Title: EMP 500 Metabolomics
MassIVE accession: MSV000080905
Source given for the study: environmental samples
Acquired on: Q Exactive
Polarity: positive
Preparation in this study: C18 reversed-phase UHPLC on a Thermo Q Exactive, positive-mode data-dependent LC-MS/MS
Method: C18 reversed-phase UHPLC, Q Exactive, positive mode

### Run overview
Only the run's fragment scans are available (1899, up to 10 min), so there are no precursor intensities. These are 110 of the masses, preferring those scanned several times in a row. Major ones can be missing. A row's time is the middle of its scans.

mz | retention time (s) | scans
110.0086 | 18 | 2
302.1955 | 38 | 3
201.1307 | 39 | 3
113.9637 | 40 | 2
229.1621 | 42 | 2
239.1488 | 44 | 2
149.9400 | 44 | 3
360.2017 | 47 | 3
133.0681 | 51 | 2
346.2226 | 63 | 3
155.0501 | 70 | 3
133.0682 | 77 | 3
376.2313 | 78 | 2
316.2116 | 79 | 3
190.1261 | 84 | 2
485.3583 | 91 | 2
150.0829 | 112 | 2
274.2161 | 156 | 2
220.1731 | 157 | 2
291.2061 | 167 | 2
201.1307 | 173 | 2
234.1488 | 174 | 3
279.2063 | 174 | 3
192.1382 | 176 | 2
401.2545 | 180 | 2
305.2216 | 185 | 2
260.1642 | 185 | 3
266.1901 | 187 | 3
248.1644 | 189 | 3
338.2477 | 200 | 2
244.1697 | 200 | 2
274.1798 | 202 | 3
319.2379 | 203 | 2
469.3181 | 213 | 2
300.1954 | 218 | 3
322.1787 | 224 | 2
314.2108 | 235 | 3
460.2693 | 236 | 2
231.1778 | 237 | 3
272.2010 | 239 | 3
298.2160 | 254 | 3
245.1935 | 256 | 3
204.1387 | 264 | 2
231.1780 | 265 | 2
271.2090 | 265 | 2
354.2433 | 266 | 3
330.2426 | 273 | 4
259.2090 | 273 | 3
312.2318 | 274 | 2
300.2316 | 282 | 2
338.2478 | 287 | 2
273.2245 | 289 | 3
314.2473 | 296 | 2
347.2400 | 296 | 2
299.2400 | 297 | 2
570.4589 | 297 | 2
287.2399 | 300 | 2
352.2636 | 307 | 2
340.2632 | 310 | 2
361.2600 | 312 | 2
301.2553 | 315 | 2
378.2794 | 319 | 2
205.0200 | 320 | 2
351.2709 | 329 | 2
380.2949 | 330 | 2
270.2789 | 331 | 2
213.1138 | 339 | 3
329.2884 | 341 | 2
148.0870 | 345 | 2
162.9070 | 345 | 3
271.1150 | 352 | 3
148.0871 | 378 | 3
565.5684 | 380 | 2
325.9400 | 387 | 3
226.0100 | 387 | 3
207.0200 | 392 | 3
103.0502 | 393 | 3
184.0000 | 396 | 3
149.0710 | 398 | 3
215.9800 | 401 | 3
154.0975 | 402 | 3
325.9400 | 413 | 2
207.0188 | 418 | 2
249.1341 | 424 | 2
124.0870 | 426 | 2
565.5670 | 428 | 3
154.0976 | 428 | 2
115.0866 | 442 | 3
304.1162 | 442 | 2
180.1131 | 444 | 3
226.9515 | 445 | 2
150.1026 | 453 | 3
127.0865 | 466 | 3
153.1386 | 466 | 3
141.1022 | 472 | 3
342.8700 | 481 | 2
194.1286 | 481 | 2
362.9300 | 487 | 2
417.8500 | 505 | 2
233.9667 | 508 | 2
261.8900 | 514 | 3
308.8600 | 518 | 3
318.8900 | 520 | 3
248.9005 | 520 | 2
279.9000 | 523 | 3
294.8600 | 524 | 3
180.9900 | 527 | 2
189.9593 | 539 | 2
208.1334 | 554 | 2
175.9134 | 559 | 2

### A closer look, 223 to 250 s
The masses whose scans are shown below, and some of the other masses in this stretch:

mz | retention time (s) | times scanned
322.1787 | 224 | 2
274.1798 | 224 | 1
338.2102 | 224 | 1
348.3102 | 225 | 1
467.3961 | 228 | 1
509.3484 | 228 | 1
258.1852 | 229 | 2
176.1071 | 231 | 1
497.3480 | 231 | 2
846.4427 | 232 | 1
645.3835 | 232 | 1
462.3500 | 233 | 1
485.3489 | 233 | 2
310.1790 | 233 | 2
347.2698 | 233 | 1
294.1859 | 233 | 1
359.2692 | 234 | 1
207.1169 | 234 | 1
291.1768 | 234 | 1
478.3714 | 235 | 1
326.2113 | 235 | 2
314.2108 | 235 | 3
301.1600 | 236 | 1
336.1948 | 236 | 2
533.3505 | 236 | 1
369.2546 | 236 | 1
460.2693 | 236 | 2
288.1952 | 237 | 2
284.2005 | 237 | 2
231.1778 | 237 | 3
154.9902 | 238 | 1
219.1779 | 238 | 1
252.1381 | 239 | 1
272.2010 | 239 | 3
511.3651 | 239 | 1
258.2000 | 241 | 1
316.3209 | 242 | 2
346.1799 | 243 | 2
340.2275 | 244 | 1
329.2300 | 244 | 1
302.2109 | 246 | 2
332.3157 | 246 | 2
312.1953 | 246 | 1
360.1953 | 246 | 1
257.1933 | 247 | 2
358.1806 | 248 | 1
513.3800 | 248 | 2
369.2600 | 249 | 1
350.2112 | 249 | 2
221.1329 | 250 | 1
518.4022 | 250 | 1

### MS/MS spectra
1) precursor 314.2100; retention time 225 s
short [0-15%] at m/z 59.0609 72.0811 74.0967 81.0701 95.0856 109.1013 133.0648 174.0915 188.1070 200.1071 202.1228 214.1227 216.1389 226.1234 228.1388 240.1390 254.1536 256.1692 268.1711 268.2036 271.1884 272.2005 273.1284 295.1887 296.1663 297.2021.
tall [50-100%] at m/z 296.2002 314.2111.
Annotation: Best ion formula, uncertain: C20H28NO2+.
Fragment ions: m/z 72.0811 C4H10N+ | m/z 74.0967 C4H12N+ | m/z 81.0701 C6H9+ | m/z 95.0856 C7H11+ | m/z 109.1013 C8H13+ | m/z 133.0648 C9H9O+ | m/z 174.0915 C11H12NO+ | m/z 188.1070 C12H14NO+ | m/z 200.1071 C13H14NO+ | m/z 202.1228 C13H16NO+ | m/z 214.1227 C14H16NO+ | m/z 216.1389 C14H18NO+ | m/z 226.1234 C15H16NO+ | m/z 228.1388 C15H18NO+ | m/z 240.1390 C16H18NO+ | m/z 254.1536 C17H20NO+ | m/z 256.1692 C17H22NO+ | m/z 268.1711 C18H22NO+ | m/z 272.2005 C18H26NO+ | m/z 296.2002 C20H26NO+ | m/z 314.2111 C20H28NO2+ precursor
Ranked candidates for C20H27NO2 [M+H]+: Oxilorphan, Oc1ccc2c(c1)C13CCCCC1(O)C(C2)N(CC1CC1)CC3 0.23 | something else 0.77

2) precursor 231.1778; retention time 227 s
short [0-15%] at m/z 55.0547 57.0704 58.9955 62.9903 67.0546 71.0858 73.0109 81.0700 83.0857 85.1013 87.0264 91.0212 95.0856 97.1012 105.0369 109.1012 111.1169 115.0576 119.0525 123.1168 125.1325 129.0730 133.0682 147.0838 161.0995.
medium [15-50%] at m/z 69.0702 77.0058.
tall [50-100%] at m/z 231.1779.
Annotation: Likely formula C13H26OS ([M+H]+, ion C13H27OS+).
Fragment ions: m/z 55.0547 C4H7+ | m/z 57.0704 C4H9+ | m/z 58.9955 C2H3S+ | m/z 62.9903 CH3OS+ | m/z 67.0546 C5H7+ | m/z 69.0702 C5H9+ | m/z 71.0858 C5H11+ | m/z 73.0109 C3H5S+ | m/z 77.0058 C2H5OS+ | m/z 81.0700 C6H9+ | m/z 83.0857 C6H11+ | m/z 85.1013 C6H13+ | m/z 87.0264 C4H7S+ | m/z 91.0212 C3H7OS+ | m/z 95.0856 C7H11+ | m/z 97.1012 C7H13+ | m/z 105.0369 C4H9OS+ | m/z 109.1012 C8H13+ | m/z 111.1169 C8H15+ | m/z 115.0576 C6H11S+ | m/z 119.0525 C5H11OS+ | m/z 123.1168 C9H15+ | m/z 125.1325 C9H17+ | m/z 129.0730 C7H13S+ | m/z 133.0682 C6H13OS+ | m/z 147.0838 C7H15OS+ | m/z 161.0995 C8H17OS+ | m/z 231.1779 C13H27OS+ precursor
Ranked candidates for C13H26OS [M+H]+: 1-sulfinyltridecane, CCCCCCCCCCCCC=S=O 0.11 | something else 0.89

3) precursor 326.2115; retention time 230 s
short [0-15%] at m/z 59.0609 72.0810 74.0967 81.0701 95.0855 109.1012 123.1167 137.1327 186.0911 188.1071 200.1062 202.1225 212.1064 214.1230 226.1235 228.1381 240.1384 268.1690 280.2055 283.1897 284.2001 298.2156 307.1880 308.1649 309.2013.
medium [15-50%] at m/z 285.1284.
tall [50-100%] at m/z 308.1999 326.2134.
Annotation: Ion formula C21H28NO2+; adduct and structure open.
Fragment ions: m/z 72.0810 C4H10N+ | m/z 74.0967 C4H12N+ | m/z 81.0701 C6H9+ | m/z 95.0855 C7H11+ | m/z 109.1012 C8H13+ | m/z 123.1167 C9H15+ | m/z 137.1327 C10H17+ | m/z 186.0911 C12H12NO+ | m/z 188.1071 C12H14NO+ | m/z 200.1062 C13H14NO+ | m/z 202.1225 C13H16NO+ | m/z 212.1064 C14H14NO+ | m/z 214.1230 C14H16NO+ | m/z 226.1235 C15H16NO+ | m/z 228.1381 C15H18NO+ | m/z 240.1384 C16H18NO+ | m/z 268.1690 C18H22NO+ | m/z 280.2055 C20H26N+ | m/z 284.2001 C19H26NO+ | m/z 298.2156 C20H28NO+ | m/z 308.1999 C21H26NO+ | m/z 326.2134 C21H28NO2+ precursor

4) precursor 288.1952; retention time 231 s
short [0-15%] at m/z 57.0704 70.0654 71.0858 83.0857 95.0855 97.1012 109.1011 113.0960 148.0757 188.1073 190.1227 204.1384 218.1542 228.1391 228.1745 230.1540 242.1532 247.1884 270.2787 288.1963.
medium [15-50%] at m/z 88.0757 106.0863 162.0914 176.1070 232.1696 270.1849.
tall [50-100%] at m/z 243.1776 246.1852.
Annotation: Best ion formula, uncertain: C18H26NO2+. Another ion of the same compound would help confirm this.
Fragment ions: m/z 57.0704 C4H9+ | m/z 70.0654 C4H8N+ | m/z 71.0858 C5H11+ | m/z 83.0857 C6H11+ | m/z 88.0757 C4H10NO+ | m/z 95.0855 C7H11+ | m/z 97.1012 C7H13+ | m/z 106.0863 C4H12NO2+ | m/z 109.1011 C8H13+ | m/z 113.0960 C7H13O+ | m/z 148.0757 C9H10NO+ | m/z 162.0914 C10H12NO+ | m/z 176.1070 C11H14NO+ | m/z 188.1073 C12H14NO+ | m/z 190.1227 C12H16NO+ | m/z 204.1384 C13H18NO+ | m/z 218.1542 C14H20NO+ | m/z 228.1391 C15H18NO+ | m/z 228.1745 C16H22N+ | m/z 230.1540 C15H20NO+ | m/z 232.1696 C15H22NO+ | m/z 242.1532 C16H20NO+ | m/z 246.1852 C16H24NO+ | m/z 270.1849 C18H24NO+ | m/z 288.1963 C18H26NO2+ precursor

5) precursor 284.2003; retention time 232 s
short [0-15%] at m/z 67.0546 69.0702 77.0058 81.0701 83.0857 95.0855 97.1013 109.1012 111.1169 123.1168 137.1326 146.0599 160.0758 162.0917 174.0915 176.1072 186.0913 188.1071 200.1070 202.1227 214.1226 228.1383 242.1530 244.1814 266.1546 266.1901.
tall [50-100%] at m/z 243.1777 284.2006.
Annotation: Best ion formula, uncertain: C19H26NO+.
Fragment ions: m/z 67.0546 C5H7+ | m/z 81.0701 C6H9+ | m/z 95.0855 C7H11+ | m/z 97.1013 C7H13+ | m/z 109.1012 C8H13+ | m/z 123.1168 C9H15+ | m/z 137.1326 C10H17+ | m/z 160.0758 C10H10NO+ | m/z 174.0915 C11H12NO+ | m/z 176.1072 C11H14NO+ | m/z 186.0913 C12H12NO+ | m/z 188.1071 C12H14NO+ | m/z 200.1070 C13H14NO+ | m/z 202.1227 C13H16NO+ | m/z 214.1226 C14H16NO+ | m/z 228.1383 C15H18NO+ | m/z 242.1530 C16H20NO+ | m/z 266.1901 C19H24N+ | m/z 284.2006 C19H26NO+ precursor

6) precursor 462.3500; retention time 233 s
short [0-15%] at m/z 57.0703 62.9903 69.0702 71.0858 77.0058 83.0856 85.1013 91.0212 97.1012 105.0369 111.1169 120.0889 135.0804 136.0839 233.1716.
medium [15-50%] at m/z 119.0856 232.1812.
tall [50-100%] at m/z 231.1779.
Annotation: By mass alone: 119.0856 C9H11+, 69.0702 C5H9+.

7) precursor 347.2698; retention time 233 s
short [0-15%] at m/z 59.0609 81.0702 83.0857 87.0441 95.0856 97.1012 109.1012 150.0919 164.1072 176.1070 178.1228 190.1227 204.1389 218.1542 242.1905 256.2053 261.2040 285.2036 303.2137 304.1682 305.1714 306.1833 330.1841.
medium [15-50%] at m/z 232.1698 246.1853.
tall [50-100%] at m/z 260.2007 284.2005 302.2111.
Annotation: Best ion formula, uncertain: C21H35N2O2+.
Fragment ions: m/z 59.0609 C2H7N2+ | m/z 81.0702 C6H9+ | m/z 83.0857 C6H11+ | m/z 87.0441 C4H7O2+ | m/z 95.0856 C7H11+ | m/z 97.1012 C7H13+ | m/z 109.1012 C8H13+ | m/z 150.0919 C9H12NO+ | m/z 164.1072 C10H14NO+ | m/z 176.1070 C11H14NO+ | m/z 178.1228 C11H16NO+ | m/z 190.1227 C12H16NO+ | m/z 204.1389 C13H18NO+ | m/z 218.1542 C14H20NO+ | m/z 232.1698 C15H22NO+ | m/z 242.1905 C17H24N+ | m/z 246.1853 C16H24NO+ | m/z 256.2053 C18H26N+ | m/z 260.2007 C17H26NO+ | m/z 284.2005 C19H26NO+ | m/z 302.2111 C19H28NO2+

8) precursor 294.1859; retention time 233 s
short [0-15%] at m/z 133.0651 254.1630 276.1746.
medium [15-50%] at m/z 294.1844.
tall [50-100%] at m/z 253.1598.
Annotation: Best ion formula, uncertain: C20H24NO+.
Fragment ions: m/z 133.0651 C9H9O+ | m/z 253.1598 C18H21O+ | m/z 294.1844 C20H24NO+ precursor

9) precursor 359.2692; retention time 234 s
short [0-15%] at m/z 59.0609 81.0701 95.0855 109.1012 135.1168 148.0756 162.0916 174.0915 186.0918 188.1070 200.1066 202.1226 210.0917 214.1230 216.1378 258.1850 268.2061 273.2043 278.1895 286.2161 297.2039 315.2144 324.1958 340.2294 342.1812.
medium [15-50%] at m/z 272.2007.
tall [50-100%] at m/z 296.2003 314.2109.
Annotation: Best ion formula, uncertain: C22H35N2O2+.
Fragment ions: m/z 95.0855 C7H11+ | m/z 162.0916 C10H12NO+ | m/z 174.0915 C11H12NO+ | m/z 186.0918 C12H12NO+ | m/z 188.1070 C12H14NO+ | m/z 200.1066 C13H14NO+ | m/z 202.1226 C13H16NO+ | m/z 214.1230 C14H16NO+ | m/z 258.1850 C17H24NO+ | m/z 268.2061 C19H26N+ | m/z 272.2007 C18H26NO+ | m/z 296.2003 C20H26NO+ | m/z 314.2109 C20H28NO2+

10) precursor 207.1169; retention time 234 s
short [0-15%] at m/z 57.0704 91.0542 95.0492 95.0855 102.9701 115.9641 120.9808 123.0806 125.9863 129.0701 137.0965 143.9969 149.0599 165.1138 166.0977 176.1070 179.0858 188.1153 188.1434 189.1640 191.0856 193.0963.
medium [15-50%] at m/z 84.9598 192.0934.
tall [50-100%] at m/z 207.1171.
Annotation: Best ion formula, uncertain: C16H15+.
Fragment ions: m/z 91.0542 C7H7+ | m/z 129.0701 C10H9+ | m/z 192.0934 C15H12+• | m/z 207.1171 C16H15+ precursor

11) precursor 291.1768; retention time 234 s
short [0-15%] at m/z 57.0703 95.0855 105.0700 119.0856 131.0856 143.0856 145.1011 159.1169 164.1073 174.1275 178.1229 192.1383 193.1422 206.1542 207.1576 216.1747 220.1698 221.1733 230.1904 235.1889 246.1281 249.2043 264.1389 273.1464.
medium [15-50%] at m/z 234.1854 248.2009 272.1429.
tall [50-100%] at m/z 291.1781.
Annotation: By mass alone: 159.1169 C12H15+, 145.1011 C11H13+, 143.0856 C11H11+, 131.0856 C10H11+, 119.0856 C9H11+, 105.0700 C8H9+, 95.0855 C7H11+, 57.0703 C4H9+.

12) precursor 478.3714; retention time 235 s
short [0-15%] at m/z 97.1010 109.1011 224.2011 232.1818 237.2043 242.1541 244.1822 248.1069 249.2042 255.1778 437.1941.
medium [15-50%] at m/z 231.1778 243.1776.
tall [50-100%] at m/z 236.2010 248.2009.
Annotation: Appears at about the same time as scan 2, and the two masses fit one molecule, C13H26OS, as [M+H]+ there and [2M+NH4]+ here. From this scan alone: Formula candidates: C29H52NO2S+ 0.11.

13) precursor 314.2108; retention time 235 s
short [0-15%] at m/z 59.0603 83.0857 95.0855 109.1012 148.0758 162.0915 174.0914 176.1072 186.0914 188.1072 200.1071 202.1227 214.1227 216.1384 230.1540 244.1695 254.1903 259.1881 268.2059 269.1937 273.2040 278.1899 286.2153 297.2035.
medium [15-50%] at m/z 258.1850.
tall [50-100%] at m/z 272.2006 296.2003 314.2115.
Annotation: Ion formula C20H28NO2+; adduct and structure open.
Fragment ions: m/z 83.0857 C6H11+ | m/z 148.0758 C9H10NO+ | m/z 162.0915 C10H12NO+ | m/z 174.0914 C11H12NO+ | m/z 176.1072 C11H14NO+ | m/z 186.0914 C12H12NO+ | m/z 188.1072 C12H14NO+ | m/z 200.1071 C13H14NO+ | m/z 202.1227 C13H16NO+ | m/z 214.1227 C14H16NO+ | m/z 216.1384 C14H18NO+ | m/z 244.1695 C16H22NO+ | m/z 258.1850 C17H24NO+ | m/z 268.2059 C19H26N+ | m/z 272.2006 C18H26NO+ | m/z 278.1899 C20H24N+ | m/z 286.2153 C19H28NO+ | m/z 296.2003 C20H26NO+ | m/z 314.2115 C20H28NO2+ precursor

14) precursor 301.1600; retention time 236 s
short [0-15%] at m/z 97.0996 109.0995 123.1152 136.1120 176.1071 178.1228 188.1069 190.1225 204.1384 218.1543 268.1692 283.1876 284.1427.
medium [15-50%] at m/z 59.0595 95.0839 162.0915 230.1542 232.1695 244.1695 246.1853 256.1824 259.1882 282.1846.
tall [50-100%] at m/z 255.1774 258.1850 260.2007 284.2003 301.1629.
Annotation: By mass alone: 136.1120 C9H14N+, 59.0595 C2H7N2+.

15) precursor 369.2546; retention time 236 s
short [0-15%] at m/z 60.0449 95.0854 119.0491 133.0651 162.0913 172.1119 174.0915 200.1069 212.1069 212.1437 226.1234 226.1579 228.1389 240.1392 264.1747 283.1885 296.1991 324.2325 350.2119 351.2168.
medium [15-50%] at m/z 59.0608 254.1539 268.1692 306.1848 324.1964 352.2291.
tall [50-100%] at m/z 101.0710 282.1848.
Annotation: Formula only (level 4): ion C23H33N2O2+; adduct uncertain.
Fragment ions: m/z 59.0608 C2H7N2+ | m/z 60.0449 C2H6NO+ | m/z 95.0854 C7H11+ | m/z 101.0710 C4H9N2O+ | m/z 119.0491 C8H7O+ | m/z 133.0651 C9H9O+ | m/z 162.0913 C10H12NO+ | m/z 172.1119 C12H14N+ | m/z 174.0915 C11H12NO+ | m/z 200.1069 C13H14NO+ | m/z 212.1069 C14H14NO+ | m/z 212.1437 C15H18N+ | m/z 226.1234 C15H16NO+ | m/z 226.1579 C16H20N+ | m/z 228.1389 C15H18NO+ | m/z 240.1392 C16H18NO+ | m/z 254.1539 C17H20NO+ | m/z 264.1747 C19H22N+ | m/z 268.1692 C18H22NO+ | m/z 282.1848 C19H24NO+ | m/z 296.1991 C20H26NO+ | m/z 306.1848 C21H24NO+ | m/z 324.1964 C21H26NO2+ | m/z 324.2325 C22H30NO+ | m/z 352.2291 C23H30NO2+

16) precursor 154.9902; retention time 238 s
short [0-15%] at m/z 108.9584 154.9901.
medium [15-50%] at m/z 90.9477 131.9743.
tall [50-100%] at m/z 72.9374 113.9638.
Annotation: Likely inorganic or metal-containing ion.

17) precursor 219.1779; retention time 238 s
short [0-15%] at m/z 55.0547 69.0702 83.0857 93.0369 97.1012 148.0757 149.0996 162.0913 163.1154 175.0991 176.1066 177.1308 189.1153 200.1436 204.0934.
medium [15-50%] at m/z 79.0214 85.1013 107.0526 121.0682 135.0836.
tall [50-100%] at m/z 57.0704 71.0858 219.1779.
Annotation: Likely formula C12H26OS ([M+H]+, ion C12H27OS+).
Fragment ions: m/z 55.0547 C4H7+ | m/z 57.0704 C4H9+ | m/z 69.0702 C5H9+ | m/z 71.0858 C5H11+ | m/z 79.0214 C2H7OS+ | m/z 83.0857 C6H11+ | m/z 85.1013 C6H13+ | m/z 93.0369 C3H9OS+ | m/z 107.0526 C4H11OS+ | m/z 121.0682 C5H13OS+ | m/z 135.0836 C6H15OS+ | m/z 149.0996 C7H17OS+ | m/z 177.1308 C9H21OS+ | m/z 219.1779 C12H27OS+ precursor

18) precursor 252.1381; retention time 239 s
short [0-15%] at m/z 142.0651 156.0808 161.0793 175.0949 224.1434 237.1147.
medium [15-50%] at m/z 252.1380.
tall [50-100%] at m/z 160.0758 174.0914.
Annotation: Likely formula C17H17NO ([M+H]+, ion C17H18NO+).
Fragment ions: m/z 160.0758 C10H10NO+ | m/z 174.0914 C11H12NO+ | m/z 224.1434 C16H18N+ | m/z 252.1380 C17H18NO+ precursor

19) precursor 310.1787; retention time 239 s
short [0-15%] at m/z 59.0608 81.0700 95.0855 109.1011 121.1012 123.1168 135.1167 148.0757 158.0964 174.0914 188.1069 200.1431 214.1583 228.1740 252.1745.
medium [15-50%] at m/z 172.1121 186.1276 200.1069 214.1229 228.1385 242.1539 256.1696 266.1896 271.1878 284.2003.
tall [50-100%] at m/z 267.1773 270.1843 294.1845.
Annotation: Best ion formula, uncertain: C20H24NO2+. A better scan would help confirm this.
Fragment ions: m/z 81.0700 C6H9+ | m/z 95.0855 C7H11+ | m/z 109.1011 C8H13+ | m/z 121.1012 C9H13+ | m/z 123.1168 C9H15+ | m/z 135.1167 C10H15+ | m/z 148.0757 C9H10NO+ | m/z 158.0964 C11H12N+ | m/z 172.1121 C12H14N+ | m/z 174.0914 C11H12NO+ | m/z 186.1276 C13H16N+ | m/z 188.1069 C12H14NO+ | m/z 200.1069 C13H14NO+ | m/z 200.1431 C14H18N+ | m/z 214.1229 C14H16NO+ | m/z 214.1583 C15H20N+ | m/z 228.1385 C15H18NO+ | m/z 228.1740 C16H22N+ | m/z 242.1539 C16H20NO+ | m/z 252.1745 C18H22N+ | m/z 256.1696 C17H22NO+ | m/z 266.1896 C19H24N+

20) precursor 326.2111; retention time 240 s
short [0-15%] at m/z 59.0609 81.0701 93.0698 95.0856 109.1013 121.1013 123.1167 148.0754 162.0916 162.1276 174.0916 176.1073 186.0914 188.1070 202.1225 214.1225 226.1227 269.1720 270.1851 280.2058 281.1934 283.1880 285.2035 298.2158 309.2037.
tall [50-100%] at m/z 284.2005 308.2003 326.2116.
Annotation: Ion formula C21H28NO2+; adduct and structure open.
Fragment ions: m/z 81.0701 C6H9+ | m/z 93.0698 C7H9+ | m/z 95.0856 C7H11+ | m/z 109.1013 C8H13+ | m/z 121.1013 C9H13+ | m/z 123.1167 C9H15+ | m/z 148.0754 C9H10NO+ | m/z 162.0916 C10H12NO+ | m/z 162.1276 C11H16N+ | m/z 174.0916 C11H12NO+ | m/z 176.1073 C11H14NO+ | m/z 186.0914 C12H12NO+ | m/z 188.1070 C12H14NO+ | m/z 202.1225 C13H16NO+ | m/z 214.1225 C14H16NO+ | m/z 226.1227 C15H16NO+ | m/z 270.1851 C18H24NO+ | m/z 280.2058 C20H26N+ | m/z 284.2005 C19H26NO+ | m/z 298.2158 C20H28NO+ | m/z 308.2003 C21H26NO+ | m/z 326.2116 C21H28NO2+ precursor

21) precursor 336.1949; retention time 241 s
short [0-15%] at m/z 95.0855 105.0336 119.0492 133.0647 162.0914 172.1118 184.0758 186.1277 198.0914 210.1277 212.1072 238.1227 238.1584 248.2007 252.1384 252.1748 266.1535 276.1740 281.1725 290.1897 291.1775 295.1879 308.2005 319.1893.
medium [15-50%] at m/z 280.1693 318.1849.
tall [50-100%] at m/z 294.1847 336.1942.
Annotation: Best ion formula, uncertain: C22H26NO2+.
Fragment ions: m/z 119.0492 C8H7O+ | m/z 198.0914 C13H12NO+ | m/z 266.1535 C18H20NO+ | m/z 276.1740 C20H22N+ | m/z 280.1693 C19H22NO+ | m/z 294.1847 C20H24NO+ | m/z 308.2005 C21H26NO+ | m/z 318.1849 C22H24NO+ | m/z 336.1942 C22H26NO2+ precursor

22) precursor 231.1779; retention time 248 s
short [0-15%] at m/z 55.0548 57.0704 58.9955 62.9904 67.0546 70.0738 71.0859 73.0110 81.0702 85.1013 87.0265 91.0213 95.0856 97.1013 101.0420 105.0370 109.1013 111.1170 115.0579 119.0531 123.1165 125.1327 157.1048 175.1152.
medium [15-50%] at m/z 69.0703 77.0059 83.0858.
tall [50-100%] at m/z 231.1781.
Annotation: Likely formula C13H26OS ([M+H]+, ion C13H27OS+). A better scan would help confirm this.
Fragment ions: m/z 55.0548 C4H7+ | m/z 57.0704 C4H9+ | m/z 58.9955 C2H3S+ | m/z 62.9904 CH3OS+ | m/z 67.0546 C5H7+ | m/z 69.0703 C5H9+ | m/z 71.0859 C5H11+ | m/z 73.0110 C3H5S+ | m/z 77.0059 C2H5OS+ | m/z 81.0702 C6H9+ | m/z 83.0858 C6H11+ | m/z 85.1013 C6H13+ | m/z 87.0265 C4H7S+ | m/z 91.0213 C3H7OS+ | m/z 95.0856 C7H11+ | m/z 97.1013 C7H13+ | m/z 101.0420 C5H9S+ | m/z 109.1013 C8H13+ | m/z 111.1170 C8H15+ | m/z 115.0579 C6H11S+ | m/z 157.1048 C9H17S+ | m/z 175.1152 C9H19OS+ | m/z 231.1781 C13H27OS+ precursor

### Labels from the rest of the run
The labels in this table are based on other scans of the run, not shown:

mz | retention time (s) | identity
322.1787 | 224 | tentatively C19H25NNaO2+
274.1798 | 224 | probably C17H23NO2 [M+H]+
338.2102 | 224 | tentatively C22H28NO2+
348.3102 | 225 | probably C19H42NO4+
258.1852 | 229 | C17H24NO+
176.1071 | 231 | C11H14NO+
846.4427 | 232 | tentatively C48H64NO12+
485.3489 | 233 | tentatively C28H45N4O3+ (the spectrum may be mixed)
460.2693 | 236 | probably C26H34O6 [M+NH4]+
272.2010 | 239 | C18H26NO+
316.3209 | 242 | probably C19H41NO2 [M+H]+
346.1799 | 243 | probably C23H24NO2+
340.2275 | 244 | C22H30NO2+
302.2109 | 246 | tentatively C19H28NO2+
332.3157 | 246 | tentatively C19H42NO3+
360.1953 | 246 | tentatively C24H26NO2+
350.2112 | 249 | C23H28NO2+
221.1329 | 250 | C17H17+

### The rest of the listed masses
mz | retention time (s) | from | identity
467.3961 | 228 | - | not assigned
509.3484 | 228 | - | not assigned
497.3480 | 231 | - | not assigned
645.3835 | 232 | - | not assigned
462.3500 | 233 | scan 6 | not assigned
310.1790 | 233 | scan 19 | tentatively C20H24NO2+
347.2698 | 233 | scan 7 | tentatively C21H35N2O2+
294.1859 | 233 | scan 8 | tentatively C20H24NO+
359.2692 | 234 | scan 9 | tentatively C22H35N2O2+
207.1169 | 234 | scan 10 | tentatively C16H15+
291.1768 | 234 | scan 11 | not assigned
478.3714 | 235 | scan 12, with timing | probably [2M+NH4]+ of the molecule that gives 231.1778 (C13H26OS)
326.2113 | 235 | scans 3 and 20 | C21H28NO2+
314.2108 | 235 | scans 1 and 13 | tentatively C20H28NO2+
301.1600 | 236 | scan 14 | not assigned
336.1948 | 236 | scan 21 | tentatively C22H26NO2+
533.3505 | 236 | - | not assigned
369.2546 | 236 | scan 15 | C23H33N2O2+
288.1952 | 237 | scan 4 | tentatively C18H26NO2+
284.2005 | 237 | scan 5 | tentatively C19H26NO+
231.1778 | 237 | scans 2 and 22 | probably C13H26OS [M+H]+
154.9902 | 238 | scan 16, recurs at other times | probably an inorganic or metal-containing ion (perhaps background, or a peak's tail)
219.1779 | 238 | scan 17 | probably C12H26OS [M+H]+
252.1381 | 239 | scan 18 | probably C17H17NO [M+H]+
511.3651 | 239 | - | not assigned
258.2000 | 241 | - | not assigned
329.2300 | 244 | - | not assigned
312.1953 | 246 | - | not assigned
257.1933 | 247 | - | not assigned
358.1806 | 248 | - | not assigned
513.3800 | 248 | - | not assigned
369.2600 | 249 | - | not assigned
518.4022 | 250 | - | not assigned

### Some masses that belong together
- At 237 s, 2 masses probably come from one molecule, C13H26OS: 231.1778 [M+H]+ and 478.3714 [2M+NH4]+.